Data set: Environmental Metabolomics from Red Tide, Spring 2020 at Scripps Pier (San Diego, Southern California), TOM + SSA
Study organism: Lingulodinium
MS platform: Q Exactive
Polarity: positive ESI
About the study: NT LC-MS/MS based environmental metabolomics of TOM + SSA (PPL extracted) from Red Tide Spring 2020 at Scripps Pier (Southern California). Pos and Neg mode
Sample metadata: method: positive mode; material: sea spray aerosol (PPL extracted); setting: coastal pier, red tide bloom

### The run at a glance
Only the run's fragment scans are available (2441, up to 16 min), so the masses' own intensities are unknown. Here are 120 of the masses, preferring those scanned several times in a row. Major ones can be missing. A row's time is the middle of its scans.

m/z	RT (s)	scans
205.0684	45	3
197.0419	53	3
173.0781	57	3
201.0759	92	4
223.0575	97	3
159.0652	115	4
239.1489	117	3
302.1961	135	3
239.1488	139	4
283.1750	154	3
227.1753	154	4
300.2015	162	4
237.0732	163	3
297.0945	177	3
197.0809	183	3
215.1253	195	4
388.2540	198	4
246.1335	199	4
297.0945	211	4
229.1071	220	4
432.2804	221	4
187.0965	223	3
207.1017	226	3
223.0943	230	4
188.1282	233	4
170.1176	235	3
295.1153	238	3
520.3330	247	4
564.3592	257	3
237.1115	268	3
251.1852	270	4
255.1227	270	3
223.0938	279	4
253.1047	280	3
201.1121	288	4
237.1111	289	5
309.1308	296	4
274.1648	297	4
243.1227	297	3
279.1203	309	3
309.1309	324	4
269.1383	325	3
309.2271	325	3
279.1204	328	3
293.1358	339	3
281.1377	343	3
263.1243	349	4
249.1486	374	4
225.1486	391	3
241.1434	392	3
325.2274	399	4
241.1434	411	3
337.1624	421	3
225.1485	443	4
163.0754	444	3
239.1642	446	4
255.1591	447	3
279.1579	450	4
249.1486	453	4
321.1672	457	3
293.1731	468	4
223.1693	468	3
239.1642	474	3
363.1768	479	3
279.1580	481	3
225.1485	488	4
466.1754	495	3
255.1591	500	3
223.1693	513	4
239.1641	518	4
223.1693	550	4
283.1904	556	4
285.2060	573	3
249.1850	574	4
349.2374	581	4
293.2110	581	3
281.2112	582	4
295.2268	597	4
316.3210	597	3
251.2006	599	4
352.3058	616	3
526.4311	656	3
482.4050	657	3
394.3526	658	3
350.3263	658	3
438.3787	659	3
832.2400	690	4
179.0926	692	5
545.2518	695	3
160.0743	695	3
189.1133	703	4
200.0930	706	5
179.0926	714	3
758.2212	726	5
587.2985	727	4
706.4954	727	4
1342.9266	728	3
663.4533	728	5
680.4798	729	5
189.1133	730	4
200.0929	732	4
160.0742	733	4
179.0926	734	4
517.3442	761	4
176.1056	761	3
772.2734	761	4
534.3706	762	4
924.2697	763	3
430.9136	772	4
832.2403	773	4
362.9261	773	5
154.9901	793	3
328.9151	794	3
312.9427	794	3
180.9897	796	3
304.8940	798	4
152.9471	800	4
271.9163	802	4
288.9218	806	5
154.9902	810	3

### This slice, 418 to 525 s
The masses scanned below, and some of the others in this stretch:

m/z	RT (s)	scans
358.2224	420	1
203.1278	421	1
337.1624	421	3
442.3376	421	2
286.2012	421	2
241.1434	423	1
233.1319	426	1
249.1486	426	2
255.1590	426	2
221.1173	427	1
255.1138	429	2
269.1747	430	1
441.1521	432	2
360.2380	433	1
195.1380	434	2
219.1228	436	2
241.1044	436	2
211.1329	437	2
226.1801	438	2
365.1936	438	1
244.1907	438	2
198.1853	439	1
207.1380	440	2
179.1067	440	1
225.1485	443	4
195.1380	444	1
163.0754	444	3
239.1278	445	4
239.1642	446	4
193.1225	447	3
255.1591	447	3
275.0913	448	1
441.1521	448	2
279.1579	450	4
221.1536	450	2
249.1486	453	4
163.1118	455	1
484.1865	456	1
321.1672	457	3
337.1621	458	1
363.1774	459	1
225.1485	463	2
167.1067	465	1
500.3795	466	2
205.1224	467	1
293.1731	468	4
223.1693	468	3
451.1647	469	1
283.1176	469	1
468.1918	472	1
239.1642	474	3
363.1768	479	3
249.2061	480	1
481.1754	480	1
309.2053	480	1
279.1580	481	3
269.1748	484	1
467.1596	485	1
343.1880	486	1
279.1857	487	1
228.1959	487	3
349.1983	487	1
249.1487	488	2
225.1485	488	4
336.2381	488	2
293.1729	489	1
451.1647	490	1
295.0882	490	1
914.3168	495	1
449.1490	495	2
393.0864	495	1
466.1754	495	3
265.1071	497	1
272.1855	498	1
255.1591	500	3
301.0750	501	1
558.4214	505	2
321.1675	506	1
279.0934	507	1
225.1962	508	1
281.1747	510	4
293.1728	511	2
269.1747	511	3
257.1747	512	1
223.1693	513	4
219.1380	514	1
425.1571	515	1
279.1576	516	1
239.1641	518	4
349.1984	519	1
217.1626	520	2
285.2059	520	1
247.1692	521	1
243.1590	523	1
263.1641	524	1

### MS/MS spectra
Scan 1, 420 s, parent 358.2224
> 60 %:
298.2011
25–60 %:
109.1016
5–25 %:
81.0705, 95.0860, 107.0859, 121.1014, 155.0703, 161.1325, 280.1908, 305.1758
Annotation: The ion is C18H32NO6+. Estimated probability 0.97.
Annotated peaks:
  305.1758: C18H25O4+ (2 H2O + NH3 lost)
  280.1908: C16H26NO3+ (C2H6O3 lost)
  161.1325: C12H17+ (C6H15NO6 lost)
  155.0703: C8H11O3+
  109.1016: C8H13+
  107.0859: C8H11+
  95.0860: C7H11+
  81.0705: C6H9+

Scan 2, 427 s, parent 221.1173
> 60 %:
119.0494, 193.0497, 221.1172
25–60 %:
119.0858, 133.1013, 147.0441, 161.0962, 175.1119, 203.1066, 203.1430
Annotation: The ion is C13H17O3+. Estimated probability 0.99.
Annotated peaks:
  221.1172: precursor
  203.1066: C13H15O2+ (H2O lost)
  175.1119: C12H15O+ (CH2O2 lost)
  161.0962: C11H13O+ (C2H4O2 lost)
  147.0441: C9H7O2+ (C4H10O lost)
  119.0858: C9H11+ (C4H6O3 lost)
  119.0494: C8H7O+ (C5H10O2 lost)

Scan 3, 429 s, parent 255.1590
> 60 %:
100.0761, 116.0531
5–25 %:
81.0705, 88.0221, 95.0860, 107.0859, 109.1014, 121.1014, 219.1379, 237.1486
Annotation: The ion is C14H23O4+. Much of the strong signal is not assigned to this ion.

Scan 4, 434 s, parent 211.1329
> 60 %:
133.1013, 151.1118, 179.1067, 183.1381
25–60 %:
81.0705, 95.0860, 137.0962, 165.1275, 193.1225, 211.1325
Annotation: The ion is C12H19O3+. Estimated probability 1.00.
Annotated peaks:
  211.1325: precursor
  193.1225: C12H17O2+ (H2O lost)
  183.1381: C11H19O2+ (CO lost)
  179.1067: C11H15O2+ (CH4O lost)
  165.1275: C11H17O+ (CH2O2 lost)
  151.1118: C10H15O+ (C2H4O2 lost)
  95.0860: C7H11+ (C5H8O3 lost)
  81.0705: C6H9+ (C6H10O3 lost)

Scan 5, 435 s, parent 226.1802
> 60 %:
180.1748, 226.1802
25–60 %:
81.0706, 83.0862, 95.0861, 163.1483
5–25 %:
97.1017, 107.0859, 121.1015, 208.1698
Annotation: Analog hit: Brassylic acid | O=C(O)CCCCCCCCCCCC(=O)O | [M+H-H2O]+ | delta -0.9840 | +HN -O. (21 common, 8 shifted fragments) Ion formula C13H24NO2+. Reads as O replaced by NH (such as acid to amide). Treat the relationship as a lead only.
Annotated peaks:
  226.1802: precursor
  208.1698: C13H22NO+ (H2O lost)
  180.1748: C12H22N+ (CH2O2 lost)
  163.1483: C12H19+ (CH5NO2 lost)
  107.0859: C8H11+ (C5H13NO2 lost)
  97.1017: C7H13+ (C6H11NO2 lost)
  95.0861: C7H11+ (C6H13NO2 lost)
  83.0862: C6H11+ (C7H13NO2 lost)
  81.0706: C6H9+ (C7H15NO2 lost)

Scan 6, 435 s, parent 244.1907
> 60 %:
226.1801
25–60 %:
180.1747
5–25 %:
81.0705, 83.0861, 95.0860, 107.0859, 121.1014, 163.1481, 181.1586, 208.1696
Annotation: C13H26NO3+; most likely C13H25NO3 as [M+H]+. No structure assigned. Estimated probability 0.99. Class: Fatty Acyls.
Annotated peaks:
  226.1801: C13H24NO2+ (H2O lost)
  208.1696: C13H22NO+ (2 H2O lost)
  181.1586: C12H21O+ (CH5NO2 lost)
  180.1747: C12H22N+ (CH2O2 + H2O lost)
  163.1481: C12H19+
  107.0859: C8H11+
  95.0860: C7H11+ (C6H15NO3 lost)
  83.0861: C6H11+ (C7H15NO3 lost)
  81.0705: C6H9+ (C7H17NO3 lost)
Chance of each structure for C13H25NO3 [M+H]+:
  0.21 13-amino-13-oxotridecanoic acid, NC(=O)CCCCCCCCCCCC(=O)O (in silico)
  0.79 other

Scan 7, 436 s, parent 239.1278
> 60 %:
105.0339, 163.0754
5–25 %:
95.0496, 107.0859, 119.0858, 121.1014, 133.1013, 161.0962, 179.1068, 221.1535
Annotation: C13H19O4+; most likely C13H18O4 as [M+H]+. No structure assigned. Estimated probability 0.94. Class: Benzene and substituted derivatives.
Annotated peaks:
  179.1068: C11H15O2+ (C2H4O2 lost)
  163.0754: C10H11O2+ (C3H8O2 lost)
  161.0962: C11H13O+ (C2H6O3 lost)
  119.0858: C9H11+ (C4H8O4 lost)
  107.0859: C8H11+ (C5H8O4 lost)
  105.0339: C7H5O+ (C6H14O3 lost)
  95.0496: C6H7O+ (C7H12O3 lost)

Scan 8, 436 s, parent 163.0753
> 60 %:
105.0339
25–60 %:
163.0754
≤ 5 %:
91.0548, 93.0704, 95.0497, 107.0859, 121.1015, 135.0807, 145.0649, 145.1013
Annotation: The ion is C10H11O2+. Estimated probability 1.00.
Annotated peaks:
  163.0754: precursor
  105.0339: C7H5O+ (C3H6O lost)
  95.0497: C6H7O+ (C4H4O lost)

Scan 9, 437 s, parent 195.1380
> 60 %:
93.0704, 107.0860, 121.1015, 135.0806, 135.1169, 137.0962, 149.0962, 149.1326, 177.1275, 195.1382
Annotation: The ion is C12H19O2+. Estimated probability 1.00.
Annotated peaks:
  195.1382: precursor
  177.1275: C12H17O+ (H2O lost)
  149.1326: C11H17+ (CH2O2 lost)
  135.1169: C10H15+ (C2H4O2 lost)
  107.0860: C8H11+ (C4H8O2 lost)
  93.0704: C7H9+ (C5H10O2 lost)

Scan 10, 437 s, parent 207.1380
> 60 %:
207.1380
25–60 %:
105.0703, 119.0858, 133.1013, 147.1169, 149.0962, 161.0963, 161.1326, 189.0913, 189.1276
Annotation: The ion is C13H19O2+. Estimated probability 1.00.
Annotated peaks:
  207.1380: precursor
  189.1276: C13H17O+ (H2O lost)
  161.1326: C12H17+ (CH2O2 lost)
  161.0963: C11H13O+ (C2H6O lost)
  147.1169: C11H15+ (C2H4O2 lost)
  119.0858: C9H11+ (C4H8O2 lost)
  105.0703: C8H9+ (C5H10O2 lost)

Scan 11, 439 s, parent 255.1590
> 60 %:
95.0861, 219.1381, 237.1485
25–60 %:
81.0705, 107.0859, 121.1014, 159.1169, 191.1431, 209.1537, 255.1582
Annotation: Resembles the [M+H-H2O]+ spectrum of Dihydroartemisinin (CC1CCC2C(C)C(O)OC3OC4(C)CCC1C32OO4, m/z 267.1591); the precursor differs by -C. (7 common, 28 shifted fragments) Ion formula C14H23O4+. The scaffold is a hypothesis.
Annotated peaks:
  255.1582: precursor
  237.1485: C14H21O3+ (H2O lost)
  219.1381: C14H19O2+ (2 H2O lost)
  209.1537: C13H21O2+ (CH2O2 lost)
  191.1431: C13H19O+ (CH2O2 + H2O lost)
  159.1169: C12H15+
  107.0859: C8H11+ (C6H12O4 lost)
  95.0861: C7H11+ (C7H12O4 lost)
  81.0705: C6H9+ (C8H14O4 lost)

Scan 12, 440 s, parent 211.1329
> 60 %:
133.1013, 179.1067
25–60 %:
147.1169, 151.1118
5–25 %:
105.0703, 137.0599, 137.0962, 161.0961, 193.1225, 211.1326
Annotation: The ion is C12H19O3+. Estimated probability 1.00.
Annotated peaks:
  211.1326: precursor
  193.1225: C12H17O2+ (H2O lost)
  179.1067: C11H15O2+ (CH4O lost)
  161.0961: C11H13O+
  151.1118: C10H15O+ (C2H4O2 lost)
  147.1169: C11H15+ (CH2O2 + H2O lost)
  137.0599: C8H9O2+ (C4H10O lost)
  105.0703: C8H9+ (C4H10O3 lost)

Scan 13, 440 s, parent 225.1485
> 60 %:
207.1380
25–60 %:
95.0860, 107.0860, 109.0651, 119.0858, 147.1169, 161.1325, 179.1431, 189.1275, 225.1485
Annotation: C13H21O3+; most likely C13H20O3 as [M+H]+. No structure assigned. Estimated probability 0.71.
Annotated peaks:
  225.1485: precursor
  207.1380: C13H19O2+ (H2O lost)
  189.1275: C13H17O+ (2 H2O lost)
  179.1431: C12H19O+ (CH2O2 lost)
  161.1325: C12H17+ (CH2O2 + H2O lost)
  147.1169: C11H15+ (C2H6O3 lost)
  119.0858: C9H11+ (C4H10O3 lost)
  109.0651: C7H9O+ (C6H12O2 lost)
  107.0860: C8H11+ (C5H10O3 lost)
  95.0860: C7H11+ (C6H10O3 lost)

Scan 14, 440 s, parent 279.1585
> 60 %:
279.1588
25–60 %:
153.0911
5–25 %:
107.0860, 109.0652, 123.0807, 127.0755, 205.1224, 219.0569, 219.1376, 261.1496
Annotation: Level 4: C16H23O4+.
Annotated peaks:
  279.1588: precursor
  261.1496: C16H21O3+ (H2O lost)
  219.1376: C14H19O2+ (C2H4O2 lost)
  205.1224: C13H17O2+ (C3H6O2 lost)
  153.0911: C9H13O2+ (C7H10O2 lost)
  127.0755: C7H11O2+ (C9H12O2 lost)
  109.0652: C7H9O+ (C9H14O3 lost)
  107.0860: C8H11+ (C8H12O4 lost)

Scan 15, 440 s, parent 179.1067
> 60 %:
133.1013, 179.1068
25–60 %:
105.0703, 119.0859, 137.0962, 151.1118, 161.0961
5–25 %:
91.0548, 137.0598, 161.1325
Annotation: The ion is C11H15O2+. Estimated probability 1.00.
Annotated peaks:
  179.1068: precursor
  161.0961: C11H13O+ (H2O lost)
  151.1118: C10H15O+ (CO lost)
  137.0598: C8H9O2+ (C3H6 lost)
  119.0859: C9H11+ (C2H4O2 lost)
  105.0703: C8H9+ (C3H6O2 lost)
  91.0548: C7H7+ (C4H8O2 lost)

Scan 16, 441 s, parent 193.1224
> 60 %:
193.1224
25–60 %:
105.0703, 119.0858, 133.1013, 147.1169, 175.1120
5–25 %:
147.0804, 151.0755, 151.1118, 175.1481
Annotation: The ion is C12H17O2+. Estimated probability 1.00.
Annotated peaks:
  193.1224: precursor
  175.1120: C12H15O+ (H2O lost)
  151.1118: C10H15O+ (C2H2O lost)
  151.0755: C9H11O2+ (C3H6 lost)
  147.1169: C11H15+ (CH2O2 lost)
  147.0804: C10H11O+ (C2H6O lost)
  119.0858: C9H11+ (C3H6O2 lost)
  105.0703: C8H9+ (C4H8O2 lost)

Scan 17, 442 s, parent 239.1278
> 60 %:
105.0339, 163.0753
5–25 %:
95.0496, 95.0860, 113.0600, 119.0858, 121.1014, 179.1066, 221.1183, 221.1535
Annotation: C13H19O4+; most likely C13H18O4 as [M+H]+. No structure assigned. Estimated probability 0.93. Class: Benzene and substituted derivatives.
Annotated peaks:
  221.1183: C13H17O3+ (H2O lost)
  179.1066: C11H15O2+ (C2H4O2 lost)
  163.0753: C10H11O2+ (C3H8O2 lost)
  119.0858: C9H11+ (C4H8O4 lost)
  113.0600: C6H9O2+ (C7H10O2 lost)
  105.0339: C7H5O+ (C6H14O3 lost)
  95.0860: C7H11+ (C6H8O4 lost)
  95.0496: C6H7O+ (C7H12O3 lost)

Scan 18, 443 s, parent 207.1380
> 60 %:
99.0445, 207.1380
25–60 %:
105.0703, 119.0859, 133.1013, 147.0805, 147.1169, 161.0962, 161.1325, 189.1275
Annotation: The ion is C13H19O2+. Estimated probability 1.00.
Annotated peaks:
  207.1380: precursor
  189.1275: C13H17O+ (H2O lost)
  161.1325: C12H17+ (CH2O2 lost)
  161.0962: C11H13O+ (C2H6O lost)
  147.1169: C11H15+ (C2H4O2 lost)
  147.0805: C10H11O+ (C3H8O lost)
  119.0859: C9H11+ (C4H8O2 lost)
  105.0703: C8H9+ (C5H10O2 lost)
  99.0445: C5H7O2+ (C8H12 lost)

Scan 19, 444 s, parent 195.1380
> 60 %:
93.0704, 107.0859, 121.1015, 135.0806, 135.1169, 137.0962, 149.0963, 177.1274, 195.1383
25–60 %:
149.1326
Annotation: The ion is C12H19O2+. Estimated probability 1.00.
Annotated peaks:
  195.1383: precursor
  177.1274: C12H17O+ (H2O lost)
  149.1326: C11H17+ (CH2O2 lost)
  135.1169: C10H15+ (C2H4O2 lost)
  107.0859: C8H11+ (C4H8O2 lost)
  93.0704: C7H9+ (C5H10O2 lost)

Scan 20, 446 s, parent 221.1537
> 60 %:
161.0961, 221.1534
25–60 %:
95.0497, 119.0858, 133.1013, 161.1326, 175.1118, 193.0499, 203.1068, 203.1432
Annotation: The ion is C14H21O2+. Possibly formed in the source. Estimated probability 0.99.
Annotated peaks:
  221.1534: precursor
  203.1432: C14H19O+ (H2O lost)
  175.1118: C12H15O+ (C2H6O lost)
  161.1326: C12H17+ (C2H4O2 lost)
  161.0961: C11H13O+ (C3H8O lost)
  119.0858: C9H11+ (C5H10O2 lost)
  95.0497: C6H7O+ (C8H14O lost)

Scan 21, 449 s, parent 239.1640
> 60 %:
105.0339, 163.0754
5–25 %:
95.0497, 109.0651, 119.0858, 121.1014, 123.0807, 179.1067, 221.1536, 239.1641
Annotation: C14H23O3+; most likely C14H22O3 as [M+H]+. No structure assigned. Estimated probability 0.84.
Annotated peaks:
  239.1641: precursor
  221.1536: C14H21O2+ (H2O lost)
  179.1067: C11H15O2+ (C3H8O lost)
  119.0858: C9H11+ (C5H12O3 lost)
  109.0651: C7H9O+ (C7H14O2 lost)
  105.0339: C7H5O+
  95.0497: C6H7O+ (C8H16O2 lost)

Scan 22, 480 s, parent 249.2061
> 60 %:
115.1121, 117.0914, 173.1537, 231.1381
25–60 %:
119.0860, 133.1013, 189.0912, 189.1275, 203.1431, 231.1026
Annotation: Tentative composition C13H29O4+. This scan alone may not settle the call.

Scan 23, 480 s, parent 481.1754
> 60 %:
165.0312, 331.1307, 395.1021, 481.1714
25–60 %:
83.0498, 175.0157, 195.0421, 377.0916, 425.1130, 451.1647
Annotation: Fragments with one fitting formula: 83.0498 C5H7O+. No formula scored well. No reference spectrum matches.

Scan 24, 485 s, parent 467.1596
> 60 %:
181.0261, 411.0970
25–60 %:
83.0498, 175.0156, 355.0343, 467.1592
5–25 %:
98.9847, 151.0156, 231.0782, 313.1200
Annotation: Tentative composition C19H33O9P2+. Estimated probability 0.51.
Annotated peaks:
  467.1592: precursor
  411.0970: C15H25O9P2+ (C4H8 lost)
  313.1200: C15H22O5P+ (C4H11O4P lost)
  231.0782: C10H16O4P+
  181.0261: C5H10O5P+
  175.0156: C6H8O4P+
  151.0156: C4H8O4P+
  98.9847: H4O4P+
  83.0498: C5H7O+

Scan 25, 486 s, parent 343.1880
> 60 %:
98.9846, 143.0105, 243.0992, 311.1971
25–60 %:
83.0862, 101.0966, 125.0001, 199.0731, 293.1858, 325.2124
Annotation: Fragments with one fitting formula: 101.0966 C6H13O+, 83.0862 C6H11+. No formula scored well. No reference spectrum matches.

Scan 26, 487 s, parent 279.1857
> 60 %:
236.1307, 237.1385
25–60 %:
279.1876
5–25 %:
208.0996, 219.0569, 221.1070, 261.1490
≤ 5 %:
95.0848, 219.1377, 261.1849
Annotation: C19H23N2+; most likely C19H22N2 as [M+H]+. No structure assigned. Estimated probability 0.87.
Annotated peaks:
  279.1876: precursor
  237.1385: C16H17N2+ (C3H6 lost)
  236.1307: C16H16N2+•
  208.0996: C14H12N2+•
Chance of each structure for C19H22N2 [M+H]+:
  0.10 CCN(c1ccc(-c2cc3ccccc3[nH]2)cc1)C(C)C (in silico)
  0.90 other

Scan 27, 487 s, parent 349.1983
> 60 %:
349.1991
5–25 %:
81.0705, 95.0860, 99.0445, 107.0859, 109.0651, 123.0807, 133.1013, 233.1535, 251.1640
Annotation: C18H30NaO5+; most likely C18H30O5 as [M+Na]+. No structure assigned. Estimated probability 0.82.
Annotated peaks:
  349.1991: precursor
  251.1640: C15H23O3+ (C3H7NaO2 lost)
  233.1535: C15H21O2+
  109.0651: C7H9O+
  107.0859: C8H11+
  99.0445: C5H7O2+
  95.0860: C7H11+
  81.0705: C6H9+

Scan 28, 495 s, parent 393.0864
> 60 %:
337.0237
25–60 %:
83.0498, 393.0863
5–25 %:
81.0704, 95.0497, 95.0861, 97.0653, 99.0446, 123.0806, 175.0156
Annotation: Fragments with one fitting formula: 99.0446 C5H7O2+, 97.0653 C6H9O+, 95.0861 C7H11+, 95.0497 C6H7O+, 83.0498 C5H7O+, 81.0704 C6H9+. No formula scored well. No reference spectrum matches.

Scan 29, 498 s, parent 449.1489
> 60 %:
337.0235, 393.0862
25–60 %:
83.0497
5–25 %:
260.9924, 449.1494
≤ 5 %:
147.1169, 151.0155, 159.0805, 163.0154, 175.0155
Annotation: Tentative composition C19H31O8P2+.

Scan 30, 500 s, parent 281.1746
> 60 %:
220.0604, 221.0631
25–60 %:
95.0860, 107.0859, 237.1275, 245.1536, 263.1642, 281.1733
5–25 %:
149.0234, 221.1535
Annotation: C16H25O4+; most likely C16H24O4 as [M+H]+. No structure assigned. Estimated probability 0.86.
Annotated peaks:
  281.1733: precursor
  263.1642: C16H23O3+ (H2O lost)
  245.1536: C16H21O2+ (2 H2O lost)
  221.1535: C14H21O2+ (C2H4O2 lost)
  149.0234: C8H5O3+
  107.0859: C8H11+ (C8H14O4 lost)
  95.0860: C7H11+ (C9H14O4 lost)

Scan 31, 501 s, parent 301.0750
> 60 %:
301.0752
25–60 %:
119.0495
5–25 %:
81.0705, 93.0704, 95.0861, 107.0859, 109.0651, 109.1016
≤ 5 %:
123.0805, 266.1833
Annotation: Tentative composition C18H15NaOP+. This ion alone may not settle the call.

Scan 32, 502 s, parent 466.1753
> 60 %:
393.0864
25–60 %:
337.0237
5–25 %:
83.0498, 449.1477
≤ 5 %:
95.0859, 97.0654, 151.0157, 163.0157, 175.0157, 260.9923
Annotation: Tentative composition C19H34NO8P2+. This ion alone may not settle the call. Estimated probability 0.70.
Annotated peaks:
  393.0864: C15H23O8P2+ (C4H11N lost)
  83.0498: C5H7O+

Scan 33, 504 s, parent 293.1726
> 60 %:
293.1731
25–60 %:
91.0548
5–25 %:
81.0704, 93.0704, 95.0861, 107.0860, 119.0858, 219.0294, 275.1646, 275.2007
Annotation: C15H26NaO4+; most likely C15H26O4 as [M+Na]+. No structure assigned. Estimated probability 0.85.
Annotated peaks:
  293.1731: precursor
  119.0858: C9H11+
  107.0860: C8H11+ (C7H15NaO4 lost)
  95.0861: C7H11+ (C8H15NaO4 lost)
  93.0704: C7H9+
  91.0548: C7H7+
  81.0704: C6H9+

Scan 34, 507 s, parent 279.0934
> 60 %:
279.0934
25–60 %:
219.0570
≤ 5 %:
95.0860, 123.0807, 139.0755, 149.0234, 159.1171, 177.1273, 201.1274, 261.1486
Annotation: Tentative composition C18H16OP+. This scan alone may not settle the call.

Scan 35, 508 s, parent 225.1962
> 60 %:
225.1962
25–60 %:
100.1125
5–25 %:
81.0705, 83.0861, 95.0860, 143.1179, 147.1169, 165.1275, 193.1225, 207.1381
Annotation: [M+H]+ of C13H24N2O; best candidate, uncertain: Dicyclohexylurea, O=C(NC1CCCCC1)NC1CCCCC1. Estimated probability 0.69.
Annotated peaks:
  225.1962: precursor
  165.1275: C11H17O+ (C2H8N2 lost)
  147.1169: C11H15+
  143.1179: C7H15N2O+ (C6H10 lost)
  100.1125: C6H14N+ (C7H11NO lost)
  95.0860: C7H11+ (C6H14N2O lost)
  83.0861: C6H11+ (C7H14N2O lost)
  81.0705: C6H9+ (C7H16N2O lost)
Chance of each structure for C13H24N2O [M+H]+:
  0.69 Dicyclohexylurea, O=C(NC1CCCCC1)NC1CCCCC1
  0.31 other

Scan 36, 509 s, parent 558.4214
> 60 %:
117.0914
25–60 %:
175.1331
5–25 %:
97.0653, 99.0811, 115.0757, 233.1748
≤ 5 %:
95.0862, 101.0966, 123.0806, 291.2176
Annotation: [M+NH4]+ of C27H56O10; best candidate, uncertain: PPG (9), CC(O)COC(C)COC(C)COC(C)COC(C)COC(C)COC(C)COC(C)COC(C)CO. Estimated probability 0.65. Class: Organooxygen compounds.
Annotated peaks:
  291.2176: C15H31O5+
  233.1748: C12H25O4+
  175.1331: C9H19O3+
  117.0914: C6H13O2+
  115.0757: C6H11O2+
  101.0966: C6H13O+
  99.0811: C6H11O+
  97.0653: C6H9O+
Chance of each structure for C27H56O10 [M+NH4]+:
  0.65 PPG (9), CC(O)COC(C)COC(C)COC(C)COC(C)COC(C)COC(C)COC(C)COC(C)CO
  0.35 other

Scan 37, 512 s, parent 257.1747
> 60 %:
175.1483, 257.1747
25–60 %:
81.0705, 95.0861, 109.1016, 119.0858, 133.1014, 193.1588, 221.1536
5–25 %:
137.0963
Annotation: Tentatively the lipid FA 14:2;O2 (C14H24O4, [M+H]+). Estimated probability 0.65.
Annotated peaks:
  257.1747: precursor
  221.1536: C14H21O2+ (2 H2O lost)
  193.1588: C13H21O+ (CH2O2 + H2O lost)
  175.1483: C13H19+
  119.0858: C9H11+
  109.1016: C8H13+ (C6H12O4 lost)
  95.0861: C7H11+ (C7H14O4 lost)
  81.0705: C6H9+ (C8H16O4 lost)

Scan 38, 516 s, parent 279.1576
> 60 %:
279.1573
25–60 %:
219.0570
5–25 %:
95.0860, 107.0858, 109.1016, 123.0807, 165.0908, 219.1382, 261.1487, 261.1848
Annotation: Comes out with scan 37, and together they fit one molecule, C14H24O4, as [M+H]+ there and [M+Na]+ here. The ion is then C14H24NaO4+.
Annotated peaks:
  279.1573: precursor
  219.1382: C14H19O2+
  165.0908: C10H13O2+
  109.1016: C8H13+ (C6H11NaO4 lost)
  107.0858: C8H11+ (C6H13NaO4 lost)
  95.0860: C7H11+ (C7H13NaO4 lost)

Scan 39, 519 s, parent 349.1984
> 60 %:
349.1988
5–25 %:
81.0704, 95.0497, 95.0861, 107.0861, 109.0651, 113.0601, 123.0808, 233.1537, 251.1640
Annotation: C18H30NaO5+; most likely C18H30O5 as [M+Na]+. No structure assigned. Estimated probability 0.81.
Annotated peaks:
  349.1988: precursor
  251.1640: C15H23O3+ (C3H7NaO2 lost)
  233.1537: C15H21O2+
  113.0601: C6H9O2+
  109.0651: C7H9O+
  107.0861: C8H11+
  95.0861: C7H11+
  95.0497: C6H7O+
  81.0704: C6H9+

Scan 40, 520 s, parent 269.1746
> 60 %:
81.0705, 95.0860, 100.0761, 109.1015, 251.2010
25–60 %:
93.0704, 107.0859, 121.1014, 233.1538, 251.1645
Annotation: The ion is C15H25O4+. Estimated probability 0.98.
Annotated peaks:
  251.1645: C15H23O3+ (H2O lost)
  233.1538: C15H21O2+ (2 H2O lost)
  109.1015: C8H13+ (C7H12O4 lost)
  107.0859: C8H11+ (C7H14O4 lost)
  95.0860: C7H11+ (C8H14O4 lost)
  93.0704: C7H9+ (C8H16O4 lost)
  81.0705: C6H9+ (C9H16O4 lost)

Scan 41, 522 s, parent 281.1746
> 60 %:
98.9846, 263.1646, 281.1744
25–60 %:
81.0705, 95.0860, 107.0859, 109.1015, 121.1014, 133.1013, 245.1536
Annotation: The ion is C16H25O4+. Estimated probability 0.99.
Annotated peaks:
  281.1744: precursor
  263.1646: C16H23O3+ (H2O lost)
  245.1536: C16H21O2+ (2 H2O lost)
  109.1015: C8H13+ (C8H12O4 lost)
  107.0859: C8H11+ (C8H14O4 lost)
  95.0860: C7H11+ (C9H14O4 lost)
  81.0705: C6H9+

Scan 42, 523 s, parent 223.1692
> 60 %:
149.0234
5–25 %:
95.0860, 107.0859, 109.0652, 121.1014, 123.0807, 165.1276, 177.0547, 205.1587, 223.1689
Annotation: The ion is C14H23O2+. Much of the strong signal is not assigned to this ion.

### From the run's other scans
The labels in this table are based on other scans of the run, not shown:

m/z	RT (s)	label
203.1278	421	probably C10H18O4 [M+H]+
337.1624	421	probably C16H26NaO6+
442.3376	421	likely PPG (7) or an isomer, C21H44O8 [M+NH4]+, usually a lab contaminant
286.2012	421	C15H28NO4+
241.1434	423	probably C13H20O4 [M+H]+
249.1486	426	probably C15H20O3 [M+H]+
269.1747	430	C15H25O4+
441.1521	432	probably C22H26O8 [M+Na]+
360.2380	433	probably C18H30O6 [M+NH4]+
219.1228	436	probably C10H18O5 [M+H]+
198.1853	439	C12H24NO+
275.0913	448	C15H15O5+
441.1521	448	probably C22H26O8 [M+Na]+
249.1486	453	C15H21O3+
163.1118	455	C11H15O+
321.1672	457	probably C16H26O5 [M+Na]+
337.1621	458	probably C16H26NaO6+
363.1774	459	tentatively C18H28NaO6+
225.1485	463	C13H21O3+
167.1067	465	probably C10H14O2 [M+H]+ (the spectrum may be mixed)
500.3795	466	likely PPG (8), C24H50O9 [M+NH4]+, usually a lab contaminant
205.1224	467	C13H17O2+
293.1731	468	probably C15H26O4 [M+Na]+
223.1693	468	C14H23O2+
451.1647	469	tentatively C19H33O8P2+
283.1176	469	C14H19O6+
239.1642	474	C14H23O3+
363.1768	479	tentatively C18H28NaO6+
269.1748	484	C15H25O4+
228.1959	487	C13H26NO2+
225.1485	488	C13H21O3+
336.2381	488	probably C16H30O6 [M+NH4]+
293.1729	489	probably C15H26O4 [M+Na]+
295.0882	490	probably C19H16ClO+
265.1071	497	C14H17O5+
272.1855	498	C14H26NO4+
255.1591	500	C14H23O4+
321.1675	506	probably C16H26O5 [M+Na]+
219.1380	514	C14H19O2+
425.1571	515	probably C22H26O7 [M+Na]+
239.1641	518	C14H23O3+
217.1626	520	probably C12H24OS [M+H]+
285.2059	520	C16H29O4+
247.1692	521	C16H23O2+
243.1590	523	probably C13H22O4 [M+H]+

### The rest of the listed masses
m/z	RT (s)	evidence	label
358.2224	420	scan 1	C18H32NO6+
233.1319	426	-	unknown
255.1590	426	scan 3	probably C14H23O4+ (the spectrum may be mixed)
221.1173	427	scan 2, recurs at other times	C13H17O3+ (perhaps background, or a peak's tail)
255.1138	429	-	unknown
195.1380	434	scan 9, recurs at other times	C12H19O2+ (perhaps background, or a peak's tail)
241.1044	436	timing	probably [M+Na]+ of the molecule that gives 219.1228 (C10H18O5)
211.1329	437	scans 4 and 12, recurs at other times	C12H19O3+ (perhaps background, or a peak's tail)
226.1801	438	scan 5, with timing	probably [M+H-H2O]+ of the molecule that gives 244.1907 (C13H25NO3)
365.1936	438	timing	probably [M+Na]+ of the molecule that gives 360.2380 (C18H30O6)
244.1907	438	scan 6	probably C13H25NO3 [M+H]+
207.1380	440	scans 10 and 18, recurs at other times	C13H19O2+ (perhaps background, or a peak's tail)
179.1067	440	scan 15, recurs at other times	C11H15O2+ (perhaps background, or a peak's tail)
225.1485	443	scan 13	probably C13H20O3 [M+H]+
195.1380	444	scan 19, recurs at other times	C12H19O2+ (perhaps background, or a peak's tail)
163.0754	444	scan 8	C10H11O2+
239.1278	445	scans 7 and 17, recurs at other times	probably C13H18O4 [M+H]+ (perhaps background, or a peak's tail)
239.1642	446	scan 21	probably C14H22O3 [M+H]+
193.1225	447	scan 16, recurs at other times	C12H17O2+ (perhaps background, or a peak's tail)
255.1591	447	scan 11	C14H23O4+
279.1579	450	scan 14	C16H23O4+
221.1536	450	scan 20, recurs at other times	C14H21O2+ (perhaps background, or a peak's tail)
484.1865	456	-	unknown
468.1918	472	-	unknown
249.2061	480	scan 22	tentatively C13H29O4+
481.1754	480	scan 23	unknown
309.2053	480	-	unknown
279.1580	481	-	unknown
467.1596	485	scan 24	tentatively C19H33O9P2+
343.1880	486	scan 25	unknown
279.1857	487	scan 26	probably C19H22N2 [M+H]+
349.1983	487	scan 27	probably C18H30O5 [M+Na]+
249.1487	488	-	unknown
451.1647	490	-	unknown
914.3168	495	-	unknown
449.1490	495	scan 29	tentatively C19H31O8P2+
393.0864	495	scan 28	unknown
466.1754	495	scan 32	tentatively C19H34NO8P2+
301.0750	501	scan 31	tentatively C18H15NaOP+
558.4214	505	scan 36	tentatively PPG (9), C27H56O10 [M+NH4]+, usually a lab contaminant
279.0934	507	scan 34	tentatively C18H16OP+
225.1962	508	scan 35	tentatively Dicyclohexylurea, C13H24N2O [M+H]+, usually a lab contaminant
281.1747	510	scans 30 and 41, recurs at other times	probably C16H24O4 [M+H]+ (perhaps background, or a peak's tail)
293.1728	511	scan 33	probably C15H26O4 [M+Na]+
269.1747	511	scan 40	C15H25O4+
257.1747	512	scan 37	tentatively FA 14:2;O2, C14H24O4 [M+H]+
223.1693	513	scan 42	probably C14H23O2+ (the spectrum may be mixed)
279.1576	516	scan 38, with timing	probably [M+Na]+ of the molecule that gives 257.1747 (tentatively FA 14:2;O2)
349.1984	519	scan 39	probably C18H30O5 [M+Na]+
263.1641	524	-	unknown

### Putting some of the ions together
- At 433 s, 2 masses probably come from one molecule, C18H30O6: 360.2380 [M+NH4]+ and 365.1936 [M+Na]+.
- At 436 s, 2 masses probably come from one molecule, C10H18O5: 219.1228 [M+H]+ and 241.1044 [M+Na]+.
- At 438 s, 2 masses probably come from one molecule, C13H25NO3: 244.1907 [M+H]+ and 226.1801 [M+H-H2O]+.
- At 512 s, 2 masses probably come from one molecule, tentatively FA 14:2;O2 (C14H24O4): 257.1747 [M+H]+ and 279.1576 [M+Na]+.